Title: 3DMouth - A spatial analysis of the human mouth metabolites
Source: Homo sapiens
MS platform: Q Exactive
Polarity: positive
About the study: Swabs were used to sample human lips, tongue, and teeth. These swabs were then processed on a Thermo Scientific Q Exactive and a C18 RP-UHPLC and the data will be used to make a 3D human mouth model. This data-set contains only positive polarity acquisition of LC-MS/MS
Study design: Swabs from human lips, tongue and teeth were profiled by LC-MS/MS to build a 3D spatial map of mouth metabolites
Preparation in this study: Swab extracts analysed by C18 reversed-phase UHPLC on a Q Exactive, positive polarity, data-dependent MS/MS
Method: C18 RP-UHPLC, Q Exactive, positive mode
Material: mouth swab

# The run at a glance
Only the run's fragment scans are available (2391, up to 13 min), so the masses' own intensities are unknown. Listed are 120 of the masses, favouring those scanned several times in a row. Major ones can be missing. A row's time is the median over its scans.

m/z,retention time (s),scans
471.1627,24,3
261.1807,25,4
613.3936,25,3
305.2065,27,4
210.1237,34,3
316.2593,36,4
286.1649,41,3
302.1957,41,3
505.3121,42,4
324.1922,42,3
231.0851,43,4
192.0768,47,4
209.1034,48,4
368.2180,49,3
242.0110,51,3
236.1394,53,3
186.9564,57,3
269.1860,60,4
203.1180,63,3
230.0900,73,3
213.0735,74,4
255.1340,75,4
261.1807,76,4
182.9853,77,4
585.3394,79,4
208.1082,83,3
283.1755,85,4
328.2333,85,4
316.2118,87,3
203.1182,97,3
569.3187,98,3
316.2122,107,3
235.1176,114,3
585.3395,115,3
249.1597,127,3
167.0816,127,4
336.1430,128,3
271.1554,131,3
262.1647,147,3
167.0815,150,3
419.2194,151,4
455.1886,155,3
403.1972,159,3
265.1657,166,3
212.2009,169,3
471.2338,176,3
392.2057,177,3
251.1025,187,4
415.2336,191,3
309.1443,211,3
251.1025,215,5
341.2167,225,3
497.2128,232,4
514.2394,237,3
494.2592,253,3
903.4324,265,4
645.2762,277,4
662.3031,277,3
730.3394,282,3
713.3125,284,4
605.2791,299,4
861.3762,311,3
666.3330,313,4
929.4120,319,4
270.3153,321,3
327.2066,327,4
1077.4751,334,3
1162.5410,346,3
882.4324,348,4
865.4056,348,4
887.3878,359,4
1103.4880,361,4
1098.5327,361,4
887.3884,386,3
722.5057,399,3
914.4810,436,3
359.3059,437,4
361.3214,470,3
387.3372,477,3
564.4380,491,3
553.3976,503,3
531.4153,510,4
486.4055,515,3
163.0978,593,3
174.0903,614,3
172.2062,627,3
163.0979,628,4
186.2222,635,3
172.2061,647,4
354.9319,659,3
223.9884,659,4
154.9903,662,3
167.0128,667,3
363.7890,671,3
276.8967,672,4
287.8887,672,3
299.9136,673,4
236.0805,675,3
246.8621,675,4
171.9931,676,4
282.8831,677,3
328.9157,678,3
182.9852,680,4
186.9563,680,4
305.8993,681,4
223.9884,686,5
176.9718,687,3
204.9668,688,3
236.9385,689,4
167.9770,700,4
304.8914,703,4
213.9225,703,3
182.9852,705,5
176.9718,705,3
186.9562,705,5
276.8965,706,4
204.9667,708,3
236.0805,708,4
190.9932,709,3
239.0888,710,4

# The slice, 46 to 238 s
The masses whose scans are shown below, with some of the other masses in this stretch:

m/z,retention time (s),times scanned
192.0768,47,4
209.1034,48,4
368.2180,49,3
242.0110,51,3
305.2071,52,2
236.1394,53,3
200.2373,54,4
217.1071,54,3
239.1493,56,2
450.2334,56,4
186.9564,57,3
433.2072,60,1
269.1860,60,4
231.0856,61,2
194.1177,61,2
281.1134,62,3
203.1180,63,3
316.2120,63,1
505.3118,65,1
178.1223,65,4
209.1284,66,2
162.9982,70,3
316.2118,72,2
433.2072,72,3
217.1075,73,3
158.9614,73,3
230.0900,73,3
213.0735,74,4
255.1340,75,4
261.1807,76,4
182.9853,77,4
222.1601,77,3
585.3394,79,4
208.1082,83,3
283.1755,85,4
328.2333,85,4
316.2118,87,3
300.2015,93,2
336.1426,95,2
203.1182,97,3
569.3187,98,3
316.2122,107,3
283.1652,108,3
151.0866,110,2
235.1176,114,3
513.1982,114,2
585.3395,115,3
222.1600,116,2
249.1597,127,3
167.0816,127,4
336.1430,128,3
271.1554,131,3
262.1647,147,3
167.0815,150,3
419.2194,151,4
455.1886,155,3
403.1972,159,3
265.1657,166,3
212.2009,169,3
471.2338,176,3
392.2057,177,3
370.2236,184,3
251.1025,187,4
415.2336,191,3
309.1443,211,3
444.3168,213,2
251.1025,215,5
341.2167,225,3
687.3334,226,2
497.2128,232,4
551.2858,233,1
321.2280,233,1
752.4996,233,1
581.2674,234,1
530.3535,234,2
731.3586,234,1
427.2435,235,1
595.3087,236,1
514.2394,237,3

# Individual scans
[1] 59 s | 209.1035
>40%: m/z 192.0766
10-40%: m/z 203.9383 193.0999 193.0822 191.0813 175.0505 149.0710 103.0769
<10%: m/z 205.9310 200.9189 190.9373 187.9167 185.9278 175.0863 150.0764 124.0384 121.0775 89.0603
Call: Composition C9H13N4O2+; not identified further. A better scan would help confirm this.
Structure candidates, most likely first:
- [3-(carbamoylamino)-4-methylphenyl]urea, Cc1ccc(NC(N)=O)cc1NC(N)=O as [M+H]+, p=0.17
- [3-(carbamoylamino)-2-methylphenyl]urea, Cc1c(NC(N)=O)cccc1NC(N)=O as [M+H]+, p=0.05
- (3-isocyanato-4-methylphenyl)urea, Cc1ccc(NC(N)=O)cc1N=C=O as [M+NH4]+, p=0.05
- other, p=0.73
Peaks:
- 103.0769 = C5H11O2+
- 121.0775 = C7H9N2+ (C2H4N2O2 lost)
- 149.0710 = C8H9N2O+ (CH4N2O lost)
- 192.0766 = C9H10N3O2+ (NH3 lost)

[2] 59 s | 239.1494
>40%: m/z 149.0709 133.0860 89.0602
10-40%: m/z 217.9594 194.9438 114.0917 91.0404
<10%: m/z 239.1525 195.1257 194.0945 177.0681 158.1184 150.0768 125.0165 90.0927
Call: [M+H]+ of C10H22O6, probably pentaethylene glycol, OCCOCCOCCOCCOCCO. Likely class: Organooxygen compounds.
Structure candidates for C10H22O6 [M+H]+, most likely first:
- pentaethylene glycol, OCCOCCOCCOCCOCCO, p=0.75
- other, p=0.25
Peaks:
- 89.0602 = C4H9O2+
- 91.0404 = C3H7O3+
- 133.0860 = C6H13O3+
- 239.1525 = C10H23O6+ (precursor)

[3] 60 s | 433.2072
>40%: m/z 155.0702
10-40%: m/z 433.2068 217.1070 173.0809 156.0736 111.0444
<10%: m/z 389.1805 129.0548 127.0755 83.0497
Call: Tentatively 1,4,7,14,17,20-hexaoxacyclohexacosane-8,13,21,26-tetrone, O=C1CCCCC(=O)OCCOCCOC(=O)CCCCC(=O)OCCOCCO1 (C20H32O10, [M+H]+). Likely class: Carboxylic acids and derivatives.
Structure candidates for C20H32O10 [M+H]+, most likely first:
- 1,4,7,14,17,20-hexaoxacyclohexacosane-8,13,21,26-tetrone, O=C1CCCCC(=O)OCCOCCOC(=O)CCCCC(=O)OCCOCCO1, p=0.67
- other, p=0.33
Peaks:
- 83.0497 = C5H7O+
- 111.0444 = C6H7O2+
- 127.0755 = C7H11O2+
- 129.0548 = C6H9O3+
- 217.1070 = C10H17O5+
- 389.1805 = C18H29O9+ (C2H4O lost)
- 433.2068 = C20H33O10+ (precursor)

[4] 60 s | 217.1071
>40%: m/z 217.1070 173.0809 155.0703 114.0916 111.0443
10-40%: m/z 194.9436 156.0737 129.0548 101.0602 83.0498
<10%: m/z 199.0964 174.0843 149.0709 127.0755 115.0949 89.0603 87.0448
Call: Ion formula probably C10H17O5+. Likely class: Carboxylic acids and derivatives.
Peaks:
- 83.0498 = C5H7O+
- 87.0448 = C4H7O2+
- 89.0603 = C4H9O2+
- 101.0602 = C5H9O2+
- 111.0443 = C6H7O2+
- 127.0755 = C7H11O2+ (C3H6O3 lost)
- 129.0548 = C6H9O3+ (C4H8O2 lost)
- 199.0964 = C10H15O4+ (H2O lost)
- 217.1070 = C10H17O5+ (precursor)

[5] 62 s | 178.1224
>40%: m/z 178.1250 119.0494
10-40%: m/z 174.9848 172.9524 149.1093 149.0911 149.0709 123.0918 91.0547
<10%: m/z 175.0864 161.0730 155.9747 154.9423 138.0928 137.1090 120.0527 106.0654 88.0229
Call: Ion formula probably C11H16NO+.

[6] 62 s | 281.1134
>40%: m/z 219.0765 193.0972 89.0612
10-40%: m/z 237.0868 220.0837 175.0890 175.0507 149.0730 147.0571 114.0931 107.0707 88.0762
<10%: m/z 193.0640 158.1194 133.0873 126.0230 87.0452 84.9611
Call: Ion formula probably C13H17N2O5+. A better scan would help confirm this.
Structure candidates for C13H18N2O6 [M+H-H2O]+, most likely first:
- Cc1ccc(NC(=O)OCCO)cc1NC(=O)OCCO, p=0.16
- other, p=0.84
Peaks:
- 87.0452 = C4H7O2+
- 88.0762 = C4H10NO+
- 89.0612 = C4H9O2+
- 107.0707 = C4H11O3+
- 114.0931 = C6H12NO+
- 133.0873 = C6H13O3+
- 147.0571 = C8H7N2O+
- 149.0730 = C8H9N2O+
- 175.0507 = C9H7N2O2+
- 175.0890 = C10H11N2O+
- 193.0972 = C10H13N2O2+ (C3H4O3 lost)
- 219.0765 = C11H11N2O3+ (C2H6O2 lost)
- 237.0868 = C11H13N2O4+ (C2H4O lost)

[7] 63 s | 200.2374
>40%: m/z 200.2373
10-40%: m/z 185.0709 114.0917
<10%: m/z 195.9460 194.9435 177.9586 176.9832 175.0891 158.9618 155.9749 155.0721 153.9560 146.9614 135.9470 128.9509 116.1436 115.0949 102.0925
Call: Ion formula probably C13H30N+.

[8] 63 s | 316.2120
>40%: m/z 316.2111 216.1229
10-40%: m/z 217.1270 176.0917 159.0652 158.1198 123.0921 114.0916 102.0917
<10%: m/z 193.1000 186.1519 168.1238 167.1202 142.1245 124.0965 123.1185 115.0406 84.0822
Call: Tentatively COC(=O)CCC(=O)OCCN1C(C)(C)CC(O)CC1(C)C or a related isomer (C16H29NO5, [M+H]+).
Structure candidates for C16H29NO5 [M+H]+, most likely first:
- COC(=O)CCC(=O)OCCN1C(C)(C)CC(O)CC1(C)C, p=0.21
- other, p=0.79
Peaks:
- 84.0822 = C5H10N+
- 102.0917 = C5H12NO+
- 114.0916 = C6H12NO+
- 115.0406 = C5H7O3+
- 123.1185 = C9H15+
- 142.1245 = C8H16NO+
- 158.1198 = C8H16NO2+
- 159.0652 = C7H11O4+
- 176.0917 = C7H14NO4+
- 216.1229 = C10H18NO4+
- 316.2111 = C16H30NO5+ (precursor)

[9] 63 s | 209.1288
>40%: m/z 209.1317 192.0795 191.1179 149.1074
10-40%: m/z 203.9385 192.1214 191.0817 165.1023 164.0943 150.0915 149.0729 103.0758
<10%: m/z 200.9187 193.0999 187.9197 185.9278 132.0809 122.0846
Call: Precursor loses H2O to 191.1179, C2H4O2 to 149.1074.

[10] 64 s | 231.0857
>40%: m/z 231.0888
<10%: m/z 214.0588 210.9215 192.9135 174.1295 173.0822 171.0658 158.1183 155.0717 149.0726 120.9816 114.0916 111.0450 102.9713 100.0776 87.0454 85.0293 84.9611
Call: C9H12N4NaO2+; most likely C9H12N4O2 as [M+Na]+. No structure assigned. A better scan would help confirm this.
Peaks:
- 85.0293 = C4H5O2+
- 87.0454 = C4H7O2+
- 100.0776 = C5H10NO+
- 111.0450 = C6H7O2+
- 114.0916 = C6H12NO+
- 149.0726 = C8H9N2O+ (CH3N2NaO lost)
- 171.0658 = C7H8N4Na+ (C2H4O2 lost)
- 214.0588 = C9H9N3NaO2+ (NH3 lost)
- 231.0888 = C9H12N4NaO2+ (precursor)

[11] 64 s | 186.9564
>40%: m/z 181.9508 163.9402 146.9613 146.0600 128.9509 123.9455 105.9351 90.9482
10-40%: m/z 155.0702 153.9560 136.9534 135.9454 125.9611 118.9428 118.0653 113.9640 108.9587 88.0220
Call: Reads as inorganic or metal-containing ion.

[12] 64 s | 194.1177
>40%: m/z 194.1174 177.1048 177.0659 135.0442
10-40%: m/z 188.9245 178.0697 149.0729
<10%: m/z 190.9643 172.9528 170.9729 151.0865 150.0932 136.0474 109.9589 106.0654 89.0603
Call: Composition C11H16NO2+; not identified further. Some main peaks are unassigned, so the spectrum may be mixed.

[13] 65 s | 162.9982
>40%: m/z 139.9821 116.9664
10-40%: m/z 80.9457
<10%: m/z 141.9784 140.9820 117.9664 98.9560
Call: Reads as inorganic or metal-containing ion.

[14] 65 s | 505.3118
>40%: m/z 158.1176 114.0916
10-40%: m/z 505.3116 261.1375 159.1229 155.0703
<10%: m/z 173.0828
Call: Ion formula probably C24H45N2O9+.
Peaks:
- 114.0916 = C6H12NO+
- 158.1176 = C8H16NO2+
- 505.3116 = C24H45N2O9+ (precursor)

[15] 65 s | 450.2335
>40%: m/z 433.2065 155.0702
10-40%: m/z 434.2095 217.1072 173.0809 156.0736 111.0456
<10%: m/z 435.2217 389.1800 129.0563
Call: [M+NH4]+ of C20H32O10, probably 1,4,7,14,17,20-hexaoxacyclohexacosane-8,13,21,26-tetrone, O=C1CCCCC(=O)OCCOCCOC(=O)CCCCC(=O)OCCOCCO1. Likely class: Carboxylic acids and derivatives.
Structure candidates for C20H32O10 [M+NH4]+, most likely first:
- 1,4,7,14,17,20-hexaoxacyclohexacosane-8,13,21,26-tetrone, O=C1CCCCC(=O)OCCOCCOC(=O)CCCCC(=O)OCCOCCO1, p=0.74
- other, p=0.26
Peaks:
- 111.0456 = C6H7O2+
- 129.0563 = C6H9O3+
- 217.1072 = C10H17O5+
- 389.1800 = C18H29O9+ (C2H7NO lost)
- 433.2065 = C20H33O10+ (NH3 lost)

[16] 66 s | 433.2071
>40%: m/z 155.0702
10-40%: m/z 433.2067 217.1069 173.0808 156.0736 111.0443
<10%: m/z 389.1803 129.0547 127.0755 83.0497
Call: Tentatively 1,4,7,14,17,20-hexaoxacyclohexacosane-8,13,21,26-tetrone, O=C1CCCCC(=O)OCCOCCOC(=O)CCCCC(=O)OCCOCCO1 (C20H32O10, [M+H]+). Likely class: Carboxylic acids and derivatives.
Structure candidates for C20H32O10 [M+H]+, most likely first:
- 1,4,7,14,17,20-hexaoxacyclohexacosane-8,13,21,26-tetrone, O=C1CCCCC(=O)OCCOCCOC(=O)CCCCC(=O)OCCOCCO1, p=0.67
- other, p=0.33
Peaks:
- 83.0497 = C5H7O+
- 111.0443 = C6H7O2+
- 127.0755 = C7H11O2+
- 129.0547 = C6H9O3+
- 217.1069 = C10H17O5+
- 389.1803 = C18H29O9+ (C2H4O lost)
- 433.2067 = C20H33O10+ (precursor)

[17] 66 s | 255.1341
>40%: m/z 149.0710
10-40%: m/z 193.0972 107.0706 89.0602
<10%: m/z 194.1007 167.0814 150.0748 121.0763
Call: Tentatively Cc1ccc(NC(=O)OCCOCCO)cc1N or a related isomer (C12H18N2O4, [M+H]+). Likely class: Benzene and substituted derivatives.
Structure candidates for C12H18N2O4 [M+H]+, most likely first:
- Cc1ccc(NC(=O)OCCOCCO)cc1N, p=0.39
- Cc1ccc(N)cc1NC(=O)OCCOCCO, p=0.21
- Cc1c(N)cccc1NC(=O)OCCOCCO, p=0.15
- other, p=0.25
Peaks:
- 89.0602 = C4H9O2+
- 107.0706 = C4H11O3+
- 121.0763 = C7H9N2+
- 149.0710 = C8H9N2O+
- 167.0814 = C8H11N2O2+ (C4H8O2 lost)
- 193.0972 = C10H13N2O2+ (C2H6O2 lost)

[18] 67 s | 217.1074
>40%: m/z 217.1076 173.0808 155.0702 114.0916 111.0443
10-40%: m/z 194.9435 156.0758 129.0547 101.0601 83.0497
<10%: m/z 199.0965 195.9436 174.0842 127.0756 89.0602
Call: Ion formula probably C10H17O5+.
Peaks:
- 83.0497 = C5H7O+
- 89.0602 = C4H9O2+
- 101.0601 = C5H9O2+
- 111.0443 = C6H7O2+
- 127.0756 = C7H11O2+ (C3H6O3 lost)
- 129.0547 = C6H9O3+ (C4H8O2 lost)
- 199.0965 = C10H15O4+ (H2O lost)
- 217.1076 = C10H17O5+ (precursor)

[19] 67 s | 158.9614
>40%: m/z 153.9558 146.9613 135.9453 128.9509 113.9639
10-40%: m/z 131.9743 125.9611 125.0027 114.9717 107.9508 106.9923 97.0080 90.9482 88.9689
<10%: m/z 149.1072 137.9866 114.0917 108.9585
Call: Reads as salt cluster ion.

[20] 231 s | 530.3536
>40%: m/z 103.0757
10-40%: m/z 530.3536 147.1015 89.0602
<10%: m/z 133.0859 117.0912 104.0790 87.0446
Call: Tentatively C=CCOCCOCCOCCOCCOCCOCCOCCOCCOCCOCCOC (C24H48O11, [M+NH4]+).
Structure candidates for C24H48O11 [M+NH4]+, most likely first:
- C=CCOCCOCCOCCOCCOCCOCCOCCOCCOCCOCCOC, p=0.55
- C=COCCCOCCOCCOCCOCCOCCOCCOCCOCCOCCOC, p=0.03
- other, p=0.42
Peaks:
- 87.0446 = C4H7O2+
- 89.0602 = C4H9O2+
- 103.0757 = C5H11O2+
- 117.0912 = C6H13O2+
- 133.0859 = C6H13O3+
- 147.1015 = C7H15O3+
- 530.3536 = C24H52NO11+ (precursor)

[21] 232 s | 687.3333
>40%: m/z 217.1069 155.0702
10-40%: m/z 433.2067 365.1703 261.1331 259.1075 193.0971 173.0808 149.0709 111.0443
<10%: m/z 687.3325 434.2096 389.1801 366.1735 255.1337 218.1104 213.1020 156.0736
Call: Ion formula probably C32H51N2O14+.
Peaks:
- 111.0443 = C6H7O2+
- 149.0709 = C8H9N2O+
- 193.0971 = C10H13N2O2+
- 213.1020 = C13H13N2O+
- 217.1069 = C10H17O5+
- 255.1337 = C12H19N2O4+
- 259.1075 = C14H15N2O3+
- 261.1331 = C12H21O6+
- 365.1703 = C18H25N2O6+
- 687.3325 = C32H51N2O14+ (precursor)

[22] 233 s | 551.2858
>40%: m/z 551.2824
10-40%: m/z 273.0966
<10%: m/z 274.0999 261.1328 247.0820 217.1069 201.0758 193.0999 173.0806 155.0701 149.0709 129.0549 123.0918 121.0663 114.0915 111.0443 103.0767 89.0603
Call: Comes out with scan 20, and together they fit one molecule, C24H48O11, as [M+NH4]+ there and [M+K]+ here. That would make the ion C24H48KO11+.
Peaks:
- 89.0603 = C4H9O2+
- 103.0767 = C5H11O2+
- 111.0443 = C6H7O2+
- 121.0663 = C8H9O+
- 129.0549 = C6H9O3+
- 201.0758 = C9H13O5+
- 217.1069 = C10H17O5+
- 247.0820 = C10H15O7+
- 261.1328 = C12H21O6+
- 273.0966 = C12H17O7+
- 551.2824 = C24H48KO11+ (precursor)

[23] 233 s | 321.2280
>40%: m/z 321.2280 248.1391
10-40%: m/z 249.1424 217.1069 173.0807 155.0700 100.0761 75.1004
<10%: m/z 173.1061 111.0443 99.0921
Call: Tentatively CCN(CC)C(=O)Nc1ccc(C)c(NC(=O)N(CC)CC)c1 or a related isomer (C17H28N4O2, [M+H]+).
Structure candidates for C17H28N4O2 [M+H]+, most likely first:
- CCN(CC)C(=O)Nc1ccc(C)c(NC(=O)N(CC)CC)c1, p=0.31
- CCN(CC)C(=O)Nc1cccc(NC(=O)N(CC)CC)c1C, p=0.04
- other, p=0.65
Peaks:
- 99.0921 = C5H11N2+
- 100.0761 = C5H10NO+
- 111.0443 = C6H7O2+
- 173.1061 = C11H13N2+
- 248.1391 = C13H18N3O2+ (C4H11N lost)
- 321.2280 = C17H29N4O2+ (precursor)

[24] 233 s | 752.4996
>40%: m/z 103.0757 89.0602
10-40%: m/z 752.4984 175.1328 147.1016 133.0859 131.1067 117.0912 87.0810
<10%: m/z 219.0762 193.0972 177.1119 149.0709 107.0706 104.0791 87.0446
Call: C34H74NO16+; most likely C34H70O16 as [M+NH4]+. No structure assigned. Likely class: Organooxygen compounds.
Structure candidates for C34H70O16 [M+NH4]+, most likely first:
- CCCOCCOCCOCCOCCOCCOCCOCCOCCOCCOCCOCCOCCOCCOCCOCCOC, p=0.24
- COCCOCCOCCOCCOCCOCCOCCOCCOCCOCCOCCOCCOCCOCCOCCOC(C)C (in silico), p=0.05
- other, p=0.71
Peaks:
- 87.0446 = C4H7O2+
- 87.0810 = C5H11O+
- 89.0602 = C4H9O2+
- 103.0757 = C5H11O2+
- 107.0706 = C4H11O3+
- 117.0912 = C6H13O2+
- 131.1067 = C7H15O2+
- 133.0859 = C6H13O3+
- 147.1016 = C7H15O3+
- 175.1328 = C9H19O3+
- 177.1119 = C8H17O4+
- 752.4984 = C34H74NO16+ (precursor)

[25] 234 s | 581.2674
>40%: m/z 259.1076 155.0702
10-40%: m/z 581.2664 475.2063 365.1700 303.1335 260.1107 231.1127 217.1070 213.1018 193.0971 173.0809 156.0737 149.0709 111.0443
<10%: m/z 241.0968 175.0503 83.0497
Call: Tentative formulas, best first: C35H37N2O6+, score 0.13; C28H41N2O11+, score 0.10.

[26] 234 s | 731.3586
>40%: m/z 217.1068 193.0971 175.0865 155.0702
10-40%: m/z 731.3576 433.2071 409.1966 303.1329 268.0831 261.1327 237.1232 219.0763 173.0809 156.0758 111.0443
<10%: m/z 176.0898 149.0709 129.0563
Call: Not annotated.

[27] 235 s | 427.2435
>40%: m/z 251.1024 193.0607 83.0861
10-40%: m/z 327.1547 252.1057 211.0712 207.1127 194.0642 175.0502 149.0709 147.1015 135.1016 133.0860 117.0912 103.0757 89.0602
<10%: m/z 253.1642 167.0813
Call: Ion formula probably C21H35N2O7+.
Peaks:
- 83.0861 = C6H11+
- 89.0602 = C4H9O2+
- 103.0757 = C5H11O2+
- 117.0912 = C6H13O2+
- 133.0860 = C6H13O3+
- 135.1016 = C6H15O3+
- 147.1015 = C7H15O3+
- 149.0709 = C8H9N2O+
- 167.0813 = C8H11N2O2+
- 175.0502 = C9H7N2O2+
- 193.0607 = C9H9N2O3+
- 207.1127 = C11H15N2O2+
- 211.0712 = C9H11N2O4+
- 251.1024 = C12H15N2O4+
- 253.1642 = C11H25O6+
- 327.1547 = C15H23N2O6+

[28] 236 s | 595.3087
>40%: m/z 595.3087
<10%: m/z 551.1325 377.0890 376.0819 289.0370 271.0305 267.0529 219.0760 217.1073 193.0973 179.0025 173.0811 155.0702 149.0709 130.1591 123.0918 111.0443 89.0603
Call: Composition C26H52KO12+; not identified further. This ion alone may not settle the call.

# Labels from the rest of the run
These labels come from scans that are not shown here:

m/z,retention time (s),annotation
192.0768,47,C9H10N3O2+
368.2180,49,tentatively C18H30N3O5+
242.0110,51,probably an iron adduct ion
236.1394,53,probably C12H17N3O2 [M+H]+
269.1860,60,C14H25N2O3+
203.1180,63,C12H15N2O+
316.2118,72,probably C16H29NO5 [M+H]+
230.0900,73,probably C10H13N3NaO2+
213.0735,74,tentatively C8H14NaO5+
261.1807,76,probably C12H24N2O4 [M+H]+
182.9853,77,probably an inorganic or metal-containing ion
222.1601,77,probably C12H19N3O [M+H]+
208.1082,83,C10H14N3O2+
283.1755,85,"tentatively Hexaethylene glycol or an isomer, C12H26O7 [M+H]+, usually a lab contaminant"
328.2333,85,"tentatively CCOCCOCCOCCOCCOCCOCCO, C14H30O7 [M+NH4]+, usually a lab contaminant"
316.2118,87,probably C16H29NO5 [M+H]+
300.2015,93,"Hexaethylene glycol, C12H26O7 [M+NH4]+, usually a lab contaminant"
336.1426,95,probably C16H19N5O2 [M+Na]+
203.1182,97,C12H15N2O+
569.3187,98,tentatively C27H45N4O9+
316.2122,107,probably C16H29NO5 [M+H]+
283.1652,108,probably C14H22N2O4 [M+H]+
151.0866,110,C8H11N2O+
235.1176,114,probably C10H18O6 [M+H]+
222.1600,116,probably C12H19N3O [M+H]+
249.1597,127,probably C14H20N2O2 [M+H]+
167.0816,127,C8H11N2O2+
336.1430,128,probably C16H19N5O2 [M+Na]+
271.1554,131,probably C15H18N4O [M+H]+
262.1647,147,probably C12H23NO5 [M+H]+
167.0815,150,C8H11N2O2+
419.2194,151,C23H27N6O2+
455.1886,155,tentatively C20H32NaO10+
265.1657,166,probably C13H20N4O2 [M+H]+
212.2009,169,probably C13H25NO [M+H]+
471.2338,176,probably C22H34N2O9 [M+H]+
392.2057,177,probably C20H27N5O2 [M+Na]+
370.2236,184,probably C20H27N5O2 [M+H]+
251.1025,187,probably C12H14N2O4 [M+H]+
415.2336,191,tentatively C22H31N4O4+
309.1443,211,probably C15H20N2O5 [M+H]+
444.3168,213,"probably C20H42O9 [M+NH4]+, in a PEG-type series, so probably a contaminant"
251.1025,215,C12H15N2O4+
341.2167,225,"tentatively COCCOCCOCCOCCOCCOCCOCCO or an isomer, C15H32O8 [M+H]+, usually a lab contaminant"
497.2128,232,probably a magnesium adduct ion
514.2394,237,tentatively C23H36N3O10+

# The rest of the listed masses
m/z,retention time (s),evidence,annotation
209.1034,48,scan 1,probably C9H13N4O2+
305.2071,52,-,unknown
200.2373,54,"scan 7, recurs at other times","tentatively C13H30N+ (perhaps background, or a peak's tail)"
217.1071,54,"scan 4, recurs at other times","tentatively C10H17O5+ (perhaps background, or a peak's tail)"
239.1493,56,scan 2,"likely pentaethylene glycol, C10H22O6 [M+H]+, usually a lab contaminant"
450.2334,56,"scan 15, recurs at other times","likely 1,4,7,14,17,20-hexaoxacyclohexacosane-8,13,21,26-tetrone, C20H32O10 [M+NH4]+, usually a lab contaminant (perhaps background, or a peak's tail)"
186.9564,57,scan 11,probably an inorganic or metal-containing ion
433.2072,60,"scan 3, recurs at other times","tentatively 1,4,7,14,17,20-hexaoxacyclohexacosane-8,13,21,26-tetrone, C20H32O10 [M+H]+, usually a lab contaminant (perhaps background, or a peak's tail)"
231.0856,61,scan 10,probably C9H12N4O2 [M+Na]+
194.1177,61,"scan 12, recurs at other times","probably C11H16NO2+ (the spectrum may be mixed) (perhaps background, or a peak's tail)"
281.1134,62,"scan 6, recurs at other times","tentatively C13H17N2O5+ (perhaps background, or a peak's tail)"
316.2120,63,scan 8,"tentatively COC(=O)CCC(=O)OCCN1C(C)(C)CC(O)CC1(C)C or an isomer, C16H29NO5 [M+H]+, usually a lab contaminant"
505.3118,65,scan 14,tentatively C24H45N2O9+
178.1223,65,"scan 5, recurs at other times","tentatively C11H16NO+ (perhaps background, or a peak's tail)"
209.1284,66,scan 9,unknown
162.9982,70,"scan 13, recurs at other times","probably an inorganic or metal-containing ion (perhaps background, or a peak's tail)"
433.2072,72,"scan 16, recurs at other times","tentatively 1,4,7,14,17,20-hexaoxacyclohexacosane-8,13,21,26-tetrone, C20H32O10 [M+H]+, usually a lab contaminant (perhaps background, or a peak's tail)"
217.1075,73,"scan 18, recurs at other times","tentatively C10H17O5+ (perhaps background, or a peak's tail)"
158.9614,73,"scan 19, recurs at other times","probably a salt cluster ion (perhaps background, or a peak's tail)"
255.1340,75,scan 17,"tentatively Cc1ccc(NC(=O)OCCOCCO)cc1N or an isomer, C12H18N2O4 [M+H]+"
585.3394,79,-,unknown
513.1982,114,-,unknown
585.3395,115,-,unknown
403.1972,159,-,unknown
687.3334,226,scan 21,tentatively C32H51N2O14+
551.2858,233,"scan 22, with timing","probably [M+K]+ of the molecule that gives 530.3535 (tentatively C=CCOCCOCCOCCOCCOCCOCCOCCOCCOCCOCCOC), usually a lab contaminant"
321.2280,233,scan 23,"tentatively CCN(CC)C(=O)Nc1ccc(C)c(NC(=O)N(CC)CC)c1 or an isomer, C17H28N4O2 [M+H]+"
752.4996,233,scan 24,probably C34H70O16 [M+NH4]+
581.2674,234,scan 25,unknown
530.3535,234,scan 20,"tentatively C=CCOCCOCCOCCOCCOCCOCCOCCOCCOCCOCCOC, C24H48O11 [M+NH4]+, usually a lab contaminant"
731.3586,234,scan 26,unknown
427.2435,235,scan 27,tentatively C21H35N2O7+
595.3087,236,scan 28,probably C26H52KO12+

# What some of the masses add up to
- At 234 s, 2 masses probably come from one molecule, tentatively C=CCOCCOCCOCCOCCOCCOCCOCCOCCOCCOCCOC (C24H48O11), usually a lab contaminant: 530.3535 [M+NH4]+ and 551.2858 [M+K]+.